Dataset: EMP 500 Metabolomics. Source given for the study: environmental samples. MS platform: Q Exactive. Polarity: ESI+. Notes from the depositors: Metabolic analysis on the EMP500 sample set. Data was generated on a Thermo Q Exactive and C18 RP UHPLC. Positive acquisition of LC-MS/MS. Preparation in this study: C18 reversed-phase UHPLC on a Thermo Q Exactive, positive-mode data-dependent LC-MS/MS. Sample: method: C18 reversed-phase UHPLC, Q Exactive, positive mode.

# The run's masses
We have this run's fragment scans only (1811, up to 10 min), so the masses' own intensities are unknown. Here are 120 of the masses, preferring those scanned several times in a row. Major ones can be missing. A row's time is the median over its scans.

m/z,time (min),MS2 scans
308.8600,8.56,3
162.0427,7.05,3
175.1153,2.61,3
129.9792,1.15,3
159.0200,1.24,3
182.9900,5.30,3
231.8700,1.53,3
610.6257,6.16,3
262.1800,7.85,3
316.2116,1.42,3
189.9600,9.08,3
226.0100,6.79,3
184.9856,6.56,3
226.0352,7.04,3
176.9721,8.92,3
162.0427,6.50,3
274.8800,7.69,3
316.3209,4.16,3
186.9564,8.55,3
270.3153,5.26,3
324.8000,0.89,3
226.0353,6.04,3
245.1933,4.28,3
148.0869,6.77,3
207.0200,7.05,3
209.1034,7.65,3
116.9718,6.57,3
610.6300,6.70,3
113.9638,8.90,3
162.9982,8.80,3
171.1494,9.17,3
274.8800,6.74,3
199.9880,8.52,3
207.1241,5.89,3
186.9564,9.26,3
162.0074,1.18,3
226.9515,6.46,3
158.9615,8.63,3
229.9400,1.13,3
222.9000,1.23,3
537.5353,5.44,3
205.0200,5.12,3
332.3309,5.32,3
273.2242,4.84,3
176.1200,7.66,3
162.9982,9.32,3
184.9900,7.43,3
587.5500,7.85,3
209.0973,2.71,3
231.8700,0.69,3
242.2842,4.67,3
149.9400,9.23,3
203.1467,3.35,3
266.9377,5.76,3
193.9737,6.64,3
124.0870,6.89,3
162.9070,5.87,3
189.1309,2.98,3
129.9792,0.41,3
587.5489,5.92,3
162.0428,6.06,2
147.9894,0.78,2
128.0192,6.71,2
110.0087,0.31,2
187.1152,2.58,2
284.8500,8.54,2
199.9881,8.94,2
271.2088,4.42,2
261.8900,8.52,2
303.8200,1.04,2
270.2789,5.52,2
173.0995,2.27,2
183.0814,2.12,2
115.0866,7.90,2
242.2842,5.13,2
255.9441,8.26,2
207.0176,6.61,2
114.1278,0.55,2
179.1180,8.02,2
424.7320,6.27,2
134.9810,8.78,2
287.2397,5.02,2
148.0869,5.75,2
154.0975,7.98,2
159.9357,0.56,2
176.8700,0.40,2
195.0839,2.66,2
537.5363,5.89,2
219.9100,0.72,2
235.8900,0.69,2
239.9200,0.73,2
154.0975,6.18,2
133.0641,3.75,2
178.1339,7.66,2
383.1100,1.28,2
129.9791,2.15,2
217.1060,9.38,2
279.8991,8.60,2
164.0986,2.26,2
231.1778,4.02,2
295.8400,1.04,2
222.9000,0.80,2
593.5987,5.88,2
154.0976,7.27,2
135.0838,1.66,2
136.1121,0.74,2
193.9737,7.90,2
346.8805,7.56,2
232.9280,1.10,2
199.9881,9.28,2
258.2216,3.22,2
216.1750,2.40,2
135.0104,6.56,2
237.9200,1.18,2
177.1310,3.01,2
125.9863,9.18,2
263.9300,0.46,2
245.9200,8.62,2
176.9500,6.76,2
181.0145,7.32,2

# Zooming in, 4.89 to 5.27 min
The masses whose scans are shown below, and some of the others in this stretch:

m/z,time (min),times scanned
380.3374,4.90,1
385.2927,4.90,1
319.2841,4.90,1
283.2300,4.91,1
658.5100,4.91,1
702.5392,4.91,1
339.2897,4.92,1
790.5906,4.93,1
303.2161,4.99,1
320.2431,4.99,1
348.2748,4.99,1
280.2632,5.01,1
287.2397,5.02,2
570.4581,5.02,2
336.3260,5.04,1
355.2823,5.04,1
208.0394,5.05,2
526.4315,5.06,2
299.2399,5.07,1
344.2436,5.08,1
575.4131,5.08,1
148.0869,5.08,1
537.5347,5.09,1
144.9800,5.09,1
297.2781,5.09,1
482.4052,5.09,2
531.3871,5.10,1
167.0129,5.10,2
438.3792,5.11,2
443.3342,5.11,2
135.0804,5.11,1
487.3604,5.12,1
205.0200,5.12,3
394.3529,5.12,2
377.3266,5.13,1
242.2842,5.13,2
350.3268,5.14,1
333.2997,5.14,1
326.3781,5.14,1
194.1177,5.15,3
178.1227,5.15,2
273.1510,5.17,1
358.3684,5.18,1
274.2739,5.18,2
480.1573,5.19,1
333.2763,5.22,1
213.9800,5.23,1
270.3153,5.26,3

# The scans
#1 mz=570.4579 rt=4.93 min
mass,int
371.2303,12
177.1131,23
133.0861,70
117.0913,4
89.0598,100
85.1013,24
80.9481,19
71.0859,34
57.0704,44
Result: [M+NH4]+ of C29H60O9; a weak lead is CCCCCCCCCCCCCOCCOCCOCCOCCOCCOCCOCCOCCO or something close to it.
Fragment ions: m/z 57.0704 C4H9+; m/z 71.0859 C5H11+; m/z 85.1013 C6H13+; m/z 89.0598 C4H9O2+; m/z 117.0913 C6H13O2+; m/z 133.0861 C6H13O3+; m/z 177.1131 C8H17O4+; m/z 371.2303 C16H35O9+

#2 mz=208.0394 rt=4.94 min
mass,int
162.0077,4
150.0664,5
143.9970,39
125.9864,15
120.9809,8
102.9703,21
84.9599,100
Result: Likely calcium adduct ion: CaC7H10N3O2+.

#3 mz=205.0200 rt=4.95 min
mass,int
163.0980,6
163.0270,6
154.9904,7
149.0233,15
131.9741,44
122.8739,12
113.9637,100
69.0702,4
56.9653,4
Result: Likely inorganic or metal-containing ion.

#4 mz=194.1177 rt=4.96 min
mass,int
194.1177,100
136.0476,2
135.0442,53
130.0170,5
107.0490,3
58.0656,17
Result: Ion C11H16NO2+, likely [M]+ of C11H16NO2; structure open.
Possible structures for C11H16NO2 [M]+ (probability): (4-carboxyphenyl)methyl-trimethylazanium, C[N+](C)(C)Cc1ccc(C(=O)O)cc1: 0.57; (3-carboxyphenyl)methyl-trimethylazanium, C[N+](C)(C)Cc1cccc(C(=O)O)c1: 0.06; not listed: 0.37
Fragment ions: m/z 58.0656 C3H8N+; m/z 107.0490 C7H7O+ loss of C4H9NO; m/z 135.0442 C8H7O2+ loss of C3H9N; m/z 194.1177 C11H16NO2+ precursor

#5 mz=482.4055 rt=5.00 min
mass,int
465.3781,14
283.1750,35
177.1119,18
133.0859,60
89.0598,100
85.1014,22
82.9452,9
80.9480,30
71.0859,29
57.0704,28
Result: Ion C25H56NO7+, likely [M+NH4]+ of C25H52O7; structure open.
Fragment ions: m/z 57.0704 C4H9+; m/z 71.0859 C5H11+; m/z 85.1014 C6H13+; m/z 283.1750 C12H27O7+; m/z 465.3781 C25H53O7+ loss of NH3

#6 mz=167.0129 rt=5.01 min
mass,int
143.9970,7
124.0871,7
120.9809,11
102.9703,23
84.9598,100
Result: Likely inorganic or metal-containing ion.

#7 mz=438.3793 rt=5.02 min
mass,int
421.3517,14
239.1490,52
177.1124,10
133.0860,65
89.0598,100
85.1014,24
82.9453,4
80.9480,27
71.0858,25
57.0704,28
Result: Ion C23H52NO6+, likely [M+NH4]+ of C23H48O6; structure open.
Fragment ions: m/z 57.0704 C4H9+; m/z 71.0858 C5H11+; m/z 85.1014 C6H13+; m/z 239.1490 C10H23O6+; m/z 421.3517 C23H49O6+ loss of NH3

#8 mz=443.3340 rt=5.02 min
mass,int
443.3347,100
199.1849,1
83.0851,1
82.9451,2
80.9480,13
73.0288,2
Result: Appears at about the same time as scan 7, and the two masses fit one molecule, C23H48O6, as [M+NH4]+ there and [M+Na]+ here. Going by this scan only: By mass alone: 83.0851 C6H11+, 73.0288 C3H5O2+.

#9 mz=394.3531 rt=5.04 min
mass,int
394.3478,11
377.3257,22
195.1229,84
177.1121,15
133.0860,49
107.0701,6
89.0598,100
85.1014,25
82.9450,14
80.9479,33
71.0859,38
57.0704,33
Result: Ion C21H48NO5+, likely [M+NH4]+ of C21H44O5; structure open.
Fragment ions: m/z 57.0704 C4H9+; m/z 71.0859 C5H11+; m/z 85.1014 C6H13+; m/z 107.0701 C4H11O3+; m/z 195.1229 C8H19O5+; m/z 377.3257 C21H45O5+ loss of NH3

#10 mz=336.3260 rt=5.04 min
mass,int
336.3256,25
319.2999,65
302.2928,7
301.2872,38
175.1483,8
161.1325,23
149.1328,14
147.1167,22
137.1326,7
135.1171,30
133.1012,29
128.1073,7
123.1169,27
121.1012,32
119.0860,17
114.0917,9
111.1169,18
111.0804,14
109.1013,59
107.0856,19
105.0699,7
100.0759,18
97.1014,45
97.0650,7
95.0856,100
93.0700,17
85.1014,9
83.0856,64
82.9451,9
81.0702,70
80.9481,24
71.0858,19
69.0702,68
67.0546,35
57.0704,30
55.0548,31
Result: A weak lead: FA 22:2 amide, C22H41NO, [M+H]+.
Fragment ions: m/z 55.0548 C4H7+; m/z 57.0704 C4H9+; m/z 67.0546 C5H7+; m/z 69.0702 C5H9+; m/z 71.0858 C5H11+; m/z 81.0702 C6H9+; m/z 83.0856 C6H11+; m/z 85.1014 C6H13+; m/z 93.0700 C7H9+; m/z 95.0856 C7H11+; m/z 97.0650 C6H9O+; m/z 97.1014 C7H13+; m/z 100.0759 C5H10NO+; m/z 105.0699 C8H9+; m/z 107.0856 C8H11+; m/z 109.1013 C8H13+; m/z 111.0804 C7H11O+; m/z 111.1169 C8H15+; m/z 114.0917 C6H12NO+; m/z 119.0860 C9H11+; m/z 121.1012 C9H13+; m/z 123.1169 C9H15+; m/z 128.1073 C7H14NO+; m/z 133.1012 C10H13+; m/z 135.1171 C10H15+; m/z 137.1326 C10H17+; m/z 147.1167 C11H15+; m/z 149.1328 C11H17+; m/z 161.1325 C12H17+; m/z 175.1483 C13H19+; m/z 301.2872 C22H37+ loss of H2O + NH3; m/z 319.2999 C22H39O+ loss of NH3; m/z 336.3256 C22H42NO+ precursor

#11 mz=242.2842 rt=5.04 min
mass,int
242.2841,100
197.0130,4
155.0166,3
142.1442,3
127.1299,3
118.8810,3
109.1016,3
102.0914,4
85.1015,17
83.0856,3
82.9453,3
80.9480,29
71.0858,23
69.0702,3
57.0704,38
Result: Composition C16H36N+; not identified further.
Fragment ions: m/z 57.0704 C4H9+; m/z 69.0702 C5H9+; m/z 71.0858 C5H11+; m/z 83.0856 C6H11+; m/z 85.1015 C6H13+; m/z 242.2841 C16H36N+ precursor

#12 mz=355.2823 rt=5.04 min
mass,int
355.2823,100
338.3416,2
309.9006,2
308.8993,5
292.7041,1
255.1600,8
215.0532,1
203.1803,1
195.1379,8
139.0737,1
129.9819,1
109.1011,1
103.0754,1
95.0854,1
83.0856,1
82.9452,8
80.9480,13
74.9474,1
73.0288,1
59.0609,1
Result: Best ion formula, uncertain: C21H39O4+. A better scan would help confirm this.

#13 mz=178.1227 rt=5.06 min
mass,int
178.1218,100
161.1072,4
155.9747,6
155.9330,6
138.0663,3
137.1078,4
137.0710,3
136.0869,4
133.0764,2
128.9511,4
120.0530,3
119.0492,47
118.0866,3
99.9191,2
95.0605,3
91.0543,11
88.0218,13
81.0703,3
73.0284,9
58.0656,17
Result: Composition C11H16NO+; not identified further.
Possible structures for C11H16NO [M]+ (probability): trimethyl(phenacyl)azanium, C[N+](C)(C)CC(=O)c1ccccc1: 0.40; (2-formylphenyl)methyl-trimethylazanium, C[N+](C)(C)Cc1ccccc1C=O: 0.14; (3-formylphenyl)methyl-trimethylazanium, C[N+](C)(C)Cc1cccc(C=O)c1: 0.10; (4-formylphenyl)methyl-trimethylazanium, C[N+](C)(C)Cc1ccc(C=O)cc1: 0.03; not listed: 0.33
Fragment ions: m/z 58.0656 C3H8N+; m/z 81.0703 C6H9+ loss of C5H7NO; m/z 91.0543 C7H7+ loss of C4H9NO; m/z 119.0492 C8H7O+ loss of C3H9N; m/z 178.1218 C11H16NO+ precursor

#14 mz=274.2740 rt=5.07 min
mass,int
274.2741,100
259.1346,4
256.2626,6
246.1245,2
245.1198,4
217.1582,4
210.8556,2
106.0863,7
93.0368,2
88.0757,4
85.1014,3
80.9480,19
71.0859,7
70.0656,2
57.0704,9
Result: Ion C16H36NO2+, likely [M+H]+ of C16H35NO2; structure open.
Possible structures (probability): Lauryldiethanolamine, CCCCCCCCCCCCN(CCO)CCO as [M+H]+: 0.44; Palmitic acid, CCCCCCCCCCCCCCCC(=O)O as [M+NH4]+: 0.06; not listed: 0.50
Fragment ions: m/z 57.0704 C4H9+; m/z 70.0656 C4H8N+; m/z 71.0859 C5H11+; m/z 85.1014 C6H13+; m/z 88.0757 C4H10NO+; m/z 106.0863 C4H12NO2+; m/z 256.2626 C16H34NO+ loss of H2O; m/z 274.2741 C16H36NO2+ precursor

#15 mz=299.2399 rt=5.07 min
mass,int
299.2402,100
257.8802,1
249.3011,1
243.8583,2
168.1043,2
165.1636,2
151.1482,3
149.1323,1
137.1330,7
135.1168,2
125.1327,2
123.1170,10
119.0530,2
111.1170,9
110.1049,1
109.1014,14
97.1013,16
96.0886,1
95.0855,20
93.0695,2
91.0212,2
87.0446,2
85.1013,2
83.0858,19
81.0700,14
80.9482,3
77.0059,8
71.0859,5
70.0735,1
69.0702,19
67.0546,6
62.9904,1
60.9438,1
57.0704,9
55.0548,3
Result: By mass alone: 165.1636 C12H21+, 151.1482 C11H19+, 137.1330 C10H17+, 125.1327 C9H17+, 123.1170 C9H15+, 111.1170 C8H15+, 109.1014 C8H13+, 97.1013 C7H13+, 95.0855 C7H11+, 93.0695 C7H9+, 87.0446 C4H7O2+, 85.1013 C6H13+, 83.0858 C6H11+, 81.0700 C6H9+, 71.0859 C5H11+, 69.0702 C5H9+, 67.0546 C5H7+, 57.0704 C4H9+, 55.0548 C4H7+. Tentative formulas, best first: C18H35OS+ 0.25.

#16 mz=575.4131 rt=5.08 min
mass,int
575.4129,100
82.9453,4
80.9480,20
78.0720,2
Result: Comes out with scan 1, and the two masses fit one molecule, C29H60O9, as [M+NH4]+ there and [M+Na]+ here. So this ion is probably C29H60NaO9+.

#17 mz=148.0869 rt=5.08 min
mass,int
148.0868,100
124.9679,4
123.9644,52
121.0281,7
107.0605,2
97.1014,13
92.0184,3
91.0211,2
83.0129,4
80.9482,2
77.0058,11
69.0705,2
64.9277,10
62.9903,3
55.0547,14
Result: Composition C8H10N3+; not identified further. A better scan would help confirm this.

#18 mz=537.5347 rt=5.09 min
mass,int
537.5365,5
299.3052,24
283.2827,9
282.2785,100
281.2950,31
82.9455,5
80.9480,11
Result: [M+H]+ of C34H68N2O2; probably N-[2-(hexadecanoylamino)ethyl]hexadecanamide, CCCCCCCCCCCCCCCC(=O)NCCNC(=O)CCCCCCCCCCCCCCC or a near isomer.
Fragment ions: m/z 281.2950 C18H37N2+; m/z 282.2785 C18H36NO+; m/z 299.3052 C18H39N2O+; m/z 537.5365 C34H69N2O2+ precursor

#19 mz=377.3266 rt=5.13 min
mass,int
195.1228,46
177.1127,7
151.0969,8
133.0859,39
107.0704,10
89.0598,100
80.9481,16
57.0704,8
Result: Elutes with scan 9, and together they fit one molecule, C21H44O5, as [M+NH4]+ there and [M+H]+ here. [M+H]+ of C21H44O5; a weak lead is 2-[2-[2-(2-tridecoxyethoxy)ethoxy]ethoxy]ethanol, CCCCCCCCCCCCCOCCOCCOCCOCCO or something close to it.
Fragment ions: m/z 57.0704 C4H9+; m/z 107.0704 C4H11O3+; m/z 151.0969 C6H15O4+; m/z 195.1228 C8H19O5+

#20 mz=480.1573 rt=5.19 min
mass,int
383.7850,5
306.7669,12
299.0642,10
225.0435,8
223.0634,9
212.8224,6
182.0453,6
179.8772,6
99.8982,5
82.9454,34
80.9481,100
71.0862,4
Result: Likely siloxane background ion.

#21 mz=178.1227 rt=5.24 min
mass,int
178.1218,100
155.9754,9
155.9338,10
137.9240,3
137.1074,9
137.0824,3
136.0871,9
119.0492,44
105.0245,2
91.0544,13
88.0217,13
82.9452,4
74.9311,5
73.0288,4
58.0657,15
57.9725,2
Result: Composition C11H16NO+; not identified further.
Possible structures for C11H16NO [M]+ (probability): trimethyl(phenacyl)azanium, C[N+](C)(C)CC(=O)c1ccccc1: 0.40; (2-formylphenyl)methyl-trimethylazanium, C[N+](C)(C)Cc1ccccc1C=O: 0.14; (3-formylphenyl)methyl-trimethylazanium, C[N+](C)(C)Cc1cccc(C=O)c1: 0.10; (4-formylphenyl)methyl-trimethylazanium, C[N+](C)(C)Cc1ccc(C=O)cc1: 0.03; not listed: 0.33
Fragment ions: m/z 58.0657 C3H8N+; m/z 91.0544 C7H7+ loss of C4H9NO; m/z 119.0492 C8H7O+ loss of C3H9N; m/z 178.1218 C11H16NO+ precursor

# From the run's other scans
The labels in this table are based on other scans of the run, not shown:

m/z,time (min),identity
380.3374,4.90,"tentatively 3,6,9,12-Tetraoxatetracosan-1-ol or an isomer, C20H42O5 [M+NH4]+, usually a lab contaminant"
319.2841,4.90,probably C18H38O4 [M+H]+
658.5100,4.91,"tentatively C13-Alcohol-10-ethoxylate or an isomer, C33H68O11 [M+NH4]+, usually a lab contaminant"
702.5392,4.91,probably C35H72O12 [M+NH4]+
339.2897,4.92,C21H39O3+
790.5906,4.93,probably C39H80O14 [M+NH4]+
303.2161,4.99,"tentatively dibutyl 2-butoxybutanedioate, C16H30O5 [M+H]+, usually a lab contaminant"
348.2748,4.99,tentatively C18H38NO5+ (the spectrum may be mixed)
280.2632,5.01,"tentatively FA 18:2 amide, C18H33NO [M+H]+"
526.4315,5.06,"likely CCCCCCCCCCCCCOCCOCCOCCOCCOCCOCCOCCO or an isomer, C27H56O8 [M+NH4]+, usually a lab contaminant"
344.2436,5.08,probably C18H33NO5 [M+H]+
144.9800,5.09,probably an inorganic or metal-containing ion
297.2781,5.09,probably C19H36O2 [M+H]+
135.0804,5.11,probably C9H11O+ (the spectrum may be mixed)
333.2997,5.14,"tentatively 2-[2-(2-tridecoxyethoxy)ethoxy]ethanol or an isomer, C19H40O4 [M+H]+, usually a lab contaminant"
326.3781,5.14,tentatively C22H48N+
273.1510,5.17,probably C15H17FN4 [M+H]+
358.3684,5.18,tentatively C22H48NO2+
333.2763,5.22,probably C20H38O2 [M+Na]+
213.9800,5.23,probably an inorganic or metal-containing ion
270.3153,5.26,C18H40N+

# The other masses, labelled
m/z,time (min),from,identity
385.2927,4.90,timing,"probably [M+Na]+ of the molecule that gives 380.3374 (tentatively 3,6,9,12-Tetraoxatetracosan-1-ol or an isomer), usually a lab contaminant"
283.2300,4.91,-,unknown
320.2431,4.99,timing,"probably [M+NH4]+ of the molecule that gives 303.2161 (tentatively dibutyl 2-butoxybutanedioate), usually a lab contaminant"
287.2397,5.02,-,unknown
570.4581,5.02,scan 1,"tentatively CCCCCCCCCCCCCOCCOCCOCCOCCOCCOCCOCCOCCO or an isomer, C29H60O9 [M+NH4]+, usually a lab contaminant"
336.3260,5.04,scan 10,"tentatively FA 22:2 amide, C22H41NO [M+H]+, usually a lab contaminant"
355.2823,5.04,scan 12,tentatively C21H39O4+
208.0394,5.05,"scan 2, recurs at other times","probably a calcium adduct ion (perhaps background, or a peak's tail)"
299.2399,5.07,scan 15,unknown
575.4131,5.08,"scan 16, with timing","probably [M+Na]+ of the molecule that gives 570.4581 (tentatively CCCCCCCCCCCCCOCCOCCOCCOCCOCCOCCOCCOCCO or an isomer), usually a lab contaminant"
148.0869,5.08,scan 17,probably C8H10N3+
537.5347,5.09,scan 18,"likely N-[2-(hexadecanoylamino)ethyl]hexadecanamide or an isomer, C34H68N2O2 [M+H]+, usually a lab contaminant"
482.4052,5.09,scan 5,"probably C25H52O7 [M+NH4]+, in a PEG-type series, so probably a contaminant"
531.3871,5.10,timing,"probably [M+Na]+ of the molecule that gives 526.4315 (likely CCCCCCCCCCCCCOCCOCCOCCOCCOCCOCCOCCO or an isomer), usually a lab contaminant"
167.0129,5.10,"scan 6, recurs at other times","probably an inorganic or metal-containing ion (perhaps background, or a peak's tail)"
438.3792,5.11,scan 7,"probably C23H48O6 [M+NH4]+, in a PEG-type series, so probably a contaminant"
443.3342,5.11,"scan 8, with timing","probably [M+Na]+ of the molecule that gives 438.3792 (C23H48O6), in a PEG-type series, so probably a contaminant"
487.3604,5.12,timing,"probably [M+Na]+ of the molecule that gives 482.4052 (C25H52O7), in a PEG-type series, so probably a contaminant"
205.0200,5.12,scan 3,probably an inorganic or metal-containing ion
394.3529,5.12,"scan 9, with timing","probably [M+NH4]+ of the molecule that gives 377.3266 (C21H44O5), usually a lab contaminant"
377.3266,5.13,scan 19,"tentatively 2-[2-[2-(2-tridecoxyethoxy)ethoxy]ethoxy]ethanol or an isomer, C21H44O5 [M+H]+, usually a lab contaminant"
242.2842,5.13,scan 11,C16H36N+
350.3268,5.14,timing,"probably [M+NH4]+ of the molecule that gives 333.2997 (tentatively 2-[2-(2-tridecoxyethoxy)ethoxy]ethanol or an isomer), usually a lab contaminant"
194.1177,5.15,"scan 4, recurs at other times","probably C11H16NO2 [M]+ (perhaps background, or a peak's tail)"
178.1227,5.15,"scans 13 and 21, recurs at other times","C11H16NO+ (perhaps background, or a peak's tail)"
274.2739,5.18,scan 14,probably C16H35NO2 [M+H]+
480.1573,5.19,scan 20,probably a siloxane background ion

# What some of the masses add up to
- At 4.90 min, 2 masses probably come from one molecule, tentatively 3,6,9,12-Tetraoxatetracosan-1-ol or an isomer (C20H42O5), usually a lab contaminant: 380.3374 [M+NH4]+ and 385.2927 [M+Na]+.
- At 4.99 min, 2 masses probably come from one molecule, tentatively dibutyl 2-butoxybutanedioate (C16H30O5), usually a lab contaminant: 303.2161 [M+H]+ and 320.2431 [M+NH4]+.
- At 5.02 min, 2 masses probably come from one molecule, tentatively CCCCCCCCCCCCCOCCOCCOCCOCCOCCOCCOCCOCCO or an isomer (C29H60O9), usually a lab contaminant: 570.4581 [M+NH4]+ and 575.4131 [M+Na]+.
- At 5.06 min, 2 masses probably come from one molecule, likely CCCCCCCCCCCCCOCCOCCOCCOCCOCCOCCOCCO or an isomer (C27H56O8), usually a lab contaminant: 526.4315 [M+NH4]+ and 531.3871 [M+Na]+.
- At 5.09 min, 2 masses probably come from one molecule, C25H52O7, in a PEG-type series, so probably a contaminant: 482.4052 [M+NH4]+ and 487.3604 [M+Na]+.
- At 5.11 min, 2 masses probably come from one molecule, C23H48O6, in a PEG-type series, so probably a contaminant: 438.3792 [M+NH4]+ and 443.3342 [M+Na]+.
- At 5.13 min, 2 masses probably come from one molecule, tentatively 2-[2-[2-(2-tridecoxyethoxy)ethoxy]ethoxy]ethanol or an isomer (C21H44O5), usually a lab contaminant: 377.3266 [M+H]+ and 394.3529 [M+NH4]+.
- At 5.14 min, 2 masses probably come from one molecule, tentatively 2-[2-(2-tridecoxyethoxy)ethoxy]ethanol or an isomer (C19H40O4), usually a lab contaminant: 333.2997 [M+H]+ and 350.3268 [M+NH4]+.